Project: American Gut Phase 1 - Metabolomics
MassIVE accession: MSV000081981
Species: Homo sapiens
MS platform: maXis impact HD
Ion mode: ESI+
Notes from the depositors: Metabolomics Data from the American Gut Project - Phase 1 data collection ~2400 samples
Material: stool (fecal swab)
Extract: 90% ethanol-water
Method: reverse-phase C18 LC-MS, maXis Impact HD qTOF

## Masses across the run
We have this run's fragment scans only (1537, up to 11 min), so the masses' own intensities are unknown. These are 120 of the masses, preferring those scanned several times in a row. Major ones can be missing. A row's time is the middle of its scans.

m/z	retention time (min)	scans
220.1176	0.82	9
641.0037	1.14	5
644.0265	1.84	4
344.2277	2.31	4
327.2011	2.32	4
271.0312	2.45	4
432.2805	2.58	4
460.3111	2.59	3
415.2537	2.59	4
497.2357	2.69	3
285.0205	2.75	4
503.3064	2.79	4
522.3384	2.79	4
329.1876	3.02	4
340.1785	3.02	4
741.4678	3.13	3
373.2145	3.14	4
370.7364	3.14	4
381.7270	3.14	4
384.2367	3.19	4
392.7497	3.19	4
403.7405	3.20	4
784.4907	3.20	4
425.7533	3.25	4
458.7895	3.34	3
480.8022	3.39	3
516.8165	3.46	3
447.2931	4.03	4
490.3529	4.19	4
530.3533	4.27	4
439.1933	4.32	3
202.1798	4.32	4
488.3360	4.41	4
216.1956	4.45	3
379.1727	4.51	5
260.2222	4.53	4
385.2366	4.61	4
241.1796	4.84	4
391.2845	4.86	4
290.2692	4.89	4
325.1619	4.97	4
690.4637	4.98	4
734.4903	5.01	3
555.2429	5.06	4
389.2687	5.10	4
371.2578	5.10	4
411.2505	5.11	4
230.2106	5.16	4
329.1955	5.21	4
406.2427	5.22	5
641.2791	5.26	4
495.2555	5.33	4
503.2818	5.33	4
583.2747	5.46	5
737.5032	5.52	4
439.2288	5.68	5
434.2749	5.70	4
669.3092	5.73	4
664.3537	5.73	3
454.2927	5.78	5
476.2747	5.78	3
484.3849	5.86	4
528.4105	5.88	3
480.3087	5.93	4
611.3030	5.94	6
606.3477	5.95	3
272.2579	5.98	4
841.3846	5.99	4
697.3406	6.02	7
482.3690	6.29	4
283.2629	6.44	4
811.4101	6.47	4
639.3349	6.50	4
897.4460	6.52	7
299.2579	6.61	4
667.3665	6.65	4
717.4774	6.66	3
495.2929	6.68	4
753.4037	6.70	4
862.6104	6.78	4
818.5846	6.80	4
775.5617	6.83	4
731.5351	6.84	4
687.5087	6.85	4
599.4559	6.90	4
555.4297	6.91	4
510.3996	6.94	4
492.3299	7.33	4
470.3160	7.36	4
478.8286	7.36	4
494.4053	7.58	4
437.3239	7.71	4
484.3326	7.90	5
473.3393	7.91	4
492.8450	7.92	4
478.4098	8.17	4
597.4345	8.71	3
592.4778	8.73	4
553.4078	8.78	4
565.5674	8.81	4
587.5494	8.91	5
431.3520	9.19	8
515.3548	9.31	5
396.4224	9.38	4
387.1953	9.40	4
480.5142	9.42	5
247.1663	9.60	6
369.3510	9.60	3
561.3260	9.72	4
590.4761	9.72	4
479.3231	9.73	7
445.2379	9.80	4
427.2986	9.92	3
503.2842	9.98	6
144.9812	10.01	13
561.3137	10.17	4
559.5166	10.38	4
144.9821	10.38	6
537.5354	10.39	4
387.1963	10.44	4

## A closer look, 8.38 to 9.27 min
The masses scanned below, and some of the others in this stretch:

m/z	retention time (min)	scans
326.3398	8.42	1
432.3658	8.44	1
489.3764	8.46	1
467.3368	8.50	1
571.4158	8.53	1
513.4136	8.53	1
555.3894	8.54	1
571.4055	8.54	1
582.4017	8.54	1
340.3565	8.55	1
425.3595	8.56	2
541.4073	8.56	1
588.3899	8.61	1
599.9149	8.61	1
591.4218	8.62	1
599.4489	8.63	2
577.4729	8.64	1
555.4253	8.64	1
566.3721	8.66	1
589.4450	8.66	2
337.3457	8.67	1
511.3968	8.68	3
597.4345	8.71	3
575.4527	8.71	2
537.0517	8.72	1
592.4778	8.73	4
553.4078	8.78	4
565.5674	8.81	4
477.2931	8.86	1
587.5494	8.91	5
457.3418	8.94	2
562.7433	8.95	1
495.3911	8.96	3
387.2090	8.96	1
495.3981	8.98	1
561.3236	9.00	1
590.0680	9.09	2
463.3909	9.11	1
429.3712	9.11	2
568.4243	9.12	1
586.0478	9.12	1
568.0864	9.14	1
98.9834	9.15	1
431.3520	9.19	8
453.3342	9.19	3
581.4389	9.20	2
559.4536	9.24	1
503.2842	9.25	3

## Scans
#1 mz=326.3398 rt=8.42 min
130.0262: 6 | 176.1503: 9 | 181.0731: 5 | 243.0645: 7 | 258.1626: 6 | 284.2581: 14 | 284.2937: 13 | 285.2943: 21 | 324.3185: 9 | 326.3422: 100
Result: Best ion formula, uncertain: C21H44NO+. A better scan would help confirm this.

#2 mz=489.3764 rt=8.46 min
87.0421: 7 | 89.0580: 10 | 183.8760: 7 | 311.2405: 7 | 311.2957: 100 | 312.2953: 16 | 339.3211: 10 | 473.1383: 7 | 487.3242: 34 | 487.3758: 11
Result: Best ion formula, uncertain: C27H53O7+. A better scan would help confirm this.
Peak assignments:
- 311.2957 C20H39O2+

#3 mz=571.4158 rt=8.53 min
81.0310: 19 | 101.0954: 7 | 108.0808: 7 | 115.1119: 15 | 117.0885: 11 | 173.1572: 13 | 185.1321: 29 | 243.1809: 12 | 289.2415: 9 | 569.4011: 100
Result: Low-mass fragments fit 115.1119 C7H15O+, 108.0808 C7H10N+. No confident formula. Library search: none.

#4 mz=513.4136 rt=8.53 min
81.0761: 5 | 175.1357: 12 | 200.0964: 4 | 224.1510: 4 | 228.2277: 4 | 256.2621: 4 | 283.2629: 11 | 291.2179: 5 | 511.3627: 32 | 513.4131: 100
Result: Best ion formula, uncertain: C28H58NaO6+. This ion alone may not settle the call.

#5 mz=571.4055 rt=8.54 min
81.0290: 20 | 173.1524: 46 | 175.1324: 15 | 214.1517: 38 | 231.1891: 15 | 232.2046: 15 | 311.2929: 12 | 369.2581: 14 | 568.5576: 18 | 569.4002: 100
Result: No confident formula. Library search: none.

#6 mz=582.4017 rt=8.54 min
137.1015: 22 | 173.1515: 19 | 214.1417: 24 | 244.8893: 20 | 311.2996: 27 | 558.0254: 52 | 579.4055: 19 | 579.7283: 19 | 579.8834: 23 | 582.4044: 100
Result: No confident formula. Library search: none.

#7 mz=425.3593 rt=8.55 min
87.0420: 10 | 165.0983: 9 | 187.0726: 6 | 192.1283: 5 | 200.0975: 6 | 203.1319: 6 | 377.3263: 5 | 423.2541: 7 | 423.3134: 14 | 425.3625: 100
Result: Best ion formula, uncertain: C26H49O4+. A better scan would help confirm this.

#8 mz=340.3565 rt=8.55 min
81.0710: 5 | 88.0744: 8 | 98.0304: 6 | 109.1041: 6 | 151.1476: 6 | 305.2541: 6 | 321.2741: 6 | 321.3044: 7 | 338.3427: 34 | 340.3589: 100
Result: The ion is C22H46NO+. A better scan would help confirm this.

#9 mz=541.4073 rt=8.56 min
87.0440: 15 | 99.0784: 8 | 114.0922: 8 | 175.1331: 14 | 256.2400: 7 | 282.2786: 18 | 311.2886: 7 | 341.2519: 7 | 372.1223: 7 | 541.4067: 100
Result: Best ion formula, uncertain: C29H58NaO7+. This ion alone may not settle the call.

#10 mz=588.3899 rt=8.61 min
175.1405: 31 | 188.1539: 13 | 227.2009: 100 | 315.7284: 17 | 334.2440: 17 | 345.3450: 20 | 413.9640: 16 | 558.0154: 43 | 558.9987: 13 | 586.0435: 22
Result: Best ion formula, uncertain: C34H54NO7+. A better scan would help confirm this. Much of the strong signal is not assigned to this ion.

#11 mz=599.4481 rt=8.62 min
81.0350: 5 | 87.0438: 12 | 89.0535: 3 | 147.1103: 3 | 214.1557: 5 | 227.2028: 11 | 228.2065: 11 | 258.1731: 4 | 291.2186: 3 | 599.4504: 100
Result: Best ion formula, uncertain: C32H64NaO8+. This ion alone may not settle the call.

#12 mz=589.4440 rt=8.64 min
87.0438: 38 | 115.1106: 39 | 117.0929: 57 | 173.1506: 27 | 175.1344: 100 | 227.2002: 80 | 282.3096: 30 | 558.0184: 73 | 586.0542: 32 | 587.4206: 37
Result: Best ion formula, uncertain: C36H61O6+. A better scan would help confirm this.

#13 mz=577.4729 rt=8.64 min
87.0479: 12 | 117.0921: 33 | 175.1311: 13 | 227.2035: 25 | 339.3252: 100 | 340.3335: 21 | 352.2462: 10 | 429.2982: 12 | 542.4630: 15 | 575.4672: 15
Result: No confident formula. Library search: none.

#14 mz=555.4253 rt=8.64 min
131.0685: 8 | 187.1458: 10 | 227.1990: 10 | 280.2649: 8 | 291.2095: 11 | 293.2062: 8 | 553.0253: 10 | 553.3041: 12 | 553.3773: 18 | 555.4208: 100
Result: Best ion formula, uncertain: C30H60NaO7+. A better scan would help confirm this.

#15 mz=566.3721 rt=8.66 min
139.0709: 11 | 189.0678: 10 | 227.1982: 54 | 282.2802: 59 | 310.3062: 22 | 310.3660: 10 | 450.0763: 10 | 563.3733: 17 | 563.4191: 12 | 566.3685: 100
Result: No confident formula. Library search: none.

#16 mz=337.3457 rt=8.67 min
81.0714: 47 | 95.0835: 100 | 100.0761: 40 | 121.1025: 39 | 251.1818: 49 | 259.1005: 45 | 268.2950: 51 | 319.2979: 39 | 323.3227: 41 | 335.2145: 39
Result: Low-mass fragments fit 100.0761 C5H10NO+. No confident formula. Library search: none.

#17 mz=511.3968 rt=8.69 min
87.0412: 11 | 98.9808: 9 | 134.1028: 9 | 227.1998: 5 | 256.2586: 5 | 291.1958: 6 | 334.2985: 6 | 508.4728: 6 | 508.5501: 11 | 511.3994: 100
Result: Best ion formula, uncertain: C28H56NaO6+. A better scan would help confirm this.

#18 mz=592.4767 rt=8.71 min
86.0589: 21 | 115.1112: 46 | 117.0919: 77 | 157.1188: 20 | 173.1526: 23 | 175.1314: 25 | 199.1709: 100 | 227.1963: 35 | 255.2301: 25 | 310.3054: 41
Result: Best ion formula, uncertain: C32H66NO8+. A better scan would help confirm this.

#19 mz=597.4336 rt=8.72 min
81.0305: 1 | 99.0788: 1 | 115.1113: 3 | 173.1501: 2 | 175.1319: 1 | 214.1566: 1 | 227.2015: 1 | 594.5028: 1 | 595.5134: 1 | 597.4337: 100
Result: Best ion formula, uncertain: C32H62NaO8+. This ion alone may not settle the call.
Peak assignments:
- 81.0305 C3H6NaO+
- 115.1113 C7H15O+
- 175.1319 C9H19O3+
- 227.2015 C14H27O2+
- 597.4337 C32H62NaO8+ precursor

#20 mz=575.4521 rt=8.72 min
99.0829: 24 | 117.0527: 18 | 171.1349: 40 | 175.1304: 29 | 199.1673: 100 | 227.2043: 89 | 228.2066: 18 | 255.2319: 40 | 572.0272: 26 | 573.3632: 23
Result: Best ion formula, uncertain: C32H63O8+. A better scan would help confirm this. Much of the strong signal is not assigned to this ion.

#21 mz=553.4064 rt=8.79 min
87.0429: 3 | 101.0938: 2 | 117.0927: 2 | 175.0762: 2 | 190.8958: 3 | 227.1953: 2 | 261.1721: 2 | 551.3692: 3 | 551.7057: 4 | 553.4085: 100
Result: Best ion formula, uncertain: C30H58NaO7+. A better scan would help confirm this.

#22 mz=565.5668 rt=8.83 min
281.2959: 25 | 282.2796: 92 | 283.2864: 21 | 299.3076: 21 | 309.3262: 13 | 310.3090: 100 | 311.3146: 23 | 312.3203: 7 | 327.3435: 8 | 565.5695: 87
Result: Likely N-[2-(hexadecanoylamino)ethyl]octadecanamide, CCCCCCCCCCCCCCCCCC(=O)NCCNC(=O)CCCCCCCCCCCCCCC or a close isomer (C36H72N2O2, [M+H]+). Likely class: Fatty Acyls.
Peak assignments:
- 281.2959 C18H37N2+
- 282.2796 C18H36NO+
- 309.3262 C20H41N2+
- 310.3090 C20H40NO+
- 565.5695 C36H73N2O2+ precursor

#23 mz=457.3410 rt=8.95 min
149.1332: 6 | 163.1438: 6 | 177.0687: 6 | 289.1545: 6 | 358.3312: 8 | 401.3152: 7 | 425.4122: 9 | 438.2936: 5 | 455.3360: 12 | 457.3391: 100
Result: Best ion formula, uncertain: C28H45N2O3+. A better scan would help confirm this.

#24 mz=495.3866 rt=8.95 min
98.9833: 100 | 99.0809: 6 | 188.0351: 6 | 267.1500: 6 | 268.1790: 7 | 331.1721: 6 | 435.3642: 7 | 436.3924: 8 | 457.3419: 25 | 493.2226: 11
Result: Low-mass fragments fit 99.0809 C6H11O+. No confident formula. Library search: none.

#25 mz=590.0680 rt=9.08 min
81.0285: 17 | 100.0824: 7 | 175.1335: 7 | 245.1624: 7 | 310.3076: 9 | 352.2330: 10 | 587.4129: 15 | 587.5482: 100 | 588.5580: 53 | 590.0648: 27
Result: Reads as inorganic or metal-containing ion. A better scan would help confirm this.

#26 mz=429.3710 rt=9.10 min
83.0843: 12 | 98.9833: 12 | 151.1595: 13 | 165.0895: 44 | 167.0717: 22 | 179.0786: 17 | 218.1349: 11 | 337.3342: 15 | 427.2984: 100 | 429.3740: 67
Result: The ion is C29H49O2+. A better scan would help confirm this.

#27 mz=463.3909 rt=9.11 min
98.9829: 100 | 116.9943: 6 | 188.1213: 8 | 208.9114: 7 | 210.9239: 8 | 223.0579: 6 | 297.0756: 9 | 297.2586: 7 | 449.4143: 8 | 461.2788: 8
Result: Best ion formula, uncertain: C26H56O4P+.

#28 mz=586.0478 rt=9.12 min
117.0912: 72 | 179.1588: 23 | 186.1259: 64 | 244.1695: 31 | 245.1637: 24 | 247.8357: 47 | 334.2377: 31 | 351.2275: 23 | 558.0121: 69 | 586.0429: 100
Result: Low-mass fragments fit 117.0912 C6H13O2+. No confident formula. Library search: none.

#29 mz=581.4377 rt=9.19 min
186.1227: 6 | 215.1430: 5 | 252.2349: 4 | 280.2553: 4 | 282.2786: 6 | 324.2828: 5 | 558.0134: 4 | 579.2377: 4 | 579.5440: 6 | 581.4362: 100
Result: Best ion formula, uncertain: C32H62NaO7+. This ion alone may not settle the call.

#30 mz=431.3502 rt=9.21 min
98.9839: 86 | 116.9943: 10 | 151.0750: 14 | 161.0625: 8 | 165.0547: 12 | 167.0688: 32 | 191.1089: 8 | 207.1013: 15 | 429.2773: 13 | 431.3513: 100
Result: Best ion formula, uncertain: C28H47O3+. A better scan would help confirm this.

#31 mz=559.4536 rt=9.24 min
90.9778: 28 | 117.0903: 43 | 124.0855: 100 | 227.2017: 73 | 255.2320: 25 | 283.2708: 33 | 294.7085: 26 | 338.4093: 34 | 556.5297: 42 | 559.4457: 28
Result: The ion is C32H63O7+. A better scan would help confirm this.

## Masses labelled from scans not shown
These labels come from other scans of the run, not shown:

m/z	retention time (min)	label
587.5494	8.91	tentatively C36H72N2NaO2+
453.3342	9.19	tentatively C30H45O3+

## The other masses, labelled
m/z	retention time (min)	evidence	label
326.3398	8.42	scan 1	tentatively C21H44NO+
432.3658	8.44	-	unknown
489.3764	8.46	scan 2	tentatively C27H53O7+
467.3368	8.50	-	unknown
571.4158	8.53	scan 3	unknown
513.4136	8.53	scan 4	tentatively C28H58NaO6+
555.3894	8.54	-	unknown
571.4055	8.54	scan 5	unknown
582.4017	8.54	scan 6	unknown
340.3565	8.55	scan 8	probably C22H46NO+
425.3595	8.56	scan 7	tentatively C26H49O4+
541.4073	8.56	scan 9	tentatively C29H58NaO7+
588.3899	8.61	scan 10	tentatively C34H54NO7+ (the spectrum may be mixed)
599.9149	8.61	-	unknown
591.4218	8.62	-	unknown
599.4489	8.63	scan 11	tentatively C32H64NaO8+
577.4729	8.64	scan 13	unknown
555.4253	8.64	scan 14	tentatively C30H60NaO7+
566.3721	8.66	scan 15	unknown
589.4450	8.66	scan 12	tentatively C36H61O6+
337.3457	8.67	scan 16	unknown
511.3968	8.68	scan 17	tentatively C28H56NaO6+
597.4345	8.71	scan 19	tentatively C32H62NaO8+
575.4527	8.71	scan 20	tentatively C32H63O8+ (the spectrum may be mixed)
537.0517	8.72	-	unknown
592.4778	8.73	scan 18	tentatively C32H66NO8+
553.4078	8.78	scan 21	tentatively C30H58NaO7+
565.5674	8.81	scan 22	likely N-[2-(hexadecanoylamino)ethyl]octadecanamide or an isomer, C36H72N2O2 [M+H]+, usually a lab contaminant
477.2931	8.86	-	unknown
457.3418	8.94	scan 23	tentatively C28H45N2O3+
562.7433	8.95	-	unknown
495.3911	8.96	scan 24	unknown
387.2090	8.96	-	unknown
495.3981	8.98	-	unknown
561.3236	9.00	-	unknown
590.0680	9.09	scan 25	probably an inorganic or metal-containing ion
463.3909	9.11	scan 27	tentatively C26H56O4P+
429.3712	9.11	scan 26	probably C29H49O2+
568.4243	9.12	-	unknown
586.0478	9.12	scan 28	unknown
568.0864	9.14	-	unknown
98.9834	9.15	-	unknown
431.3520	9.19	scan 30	tentatively C28H47O3+
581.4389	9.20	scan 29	tentatively C32H62NaO7+
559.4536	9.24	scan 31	probably C32H63O7+
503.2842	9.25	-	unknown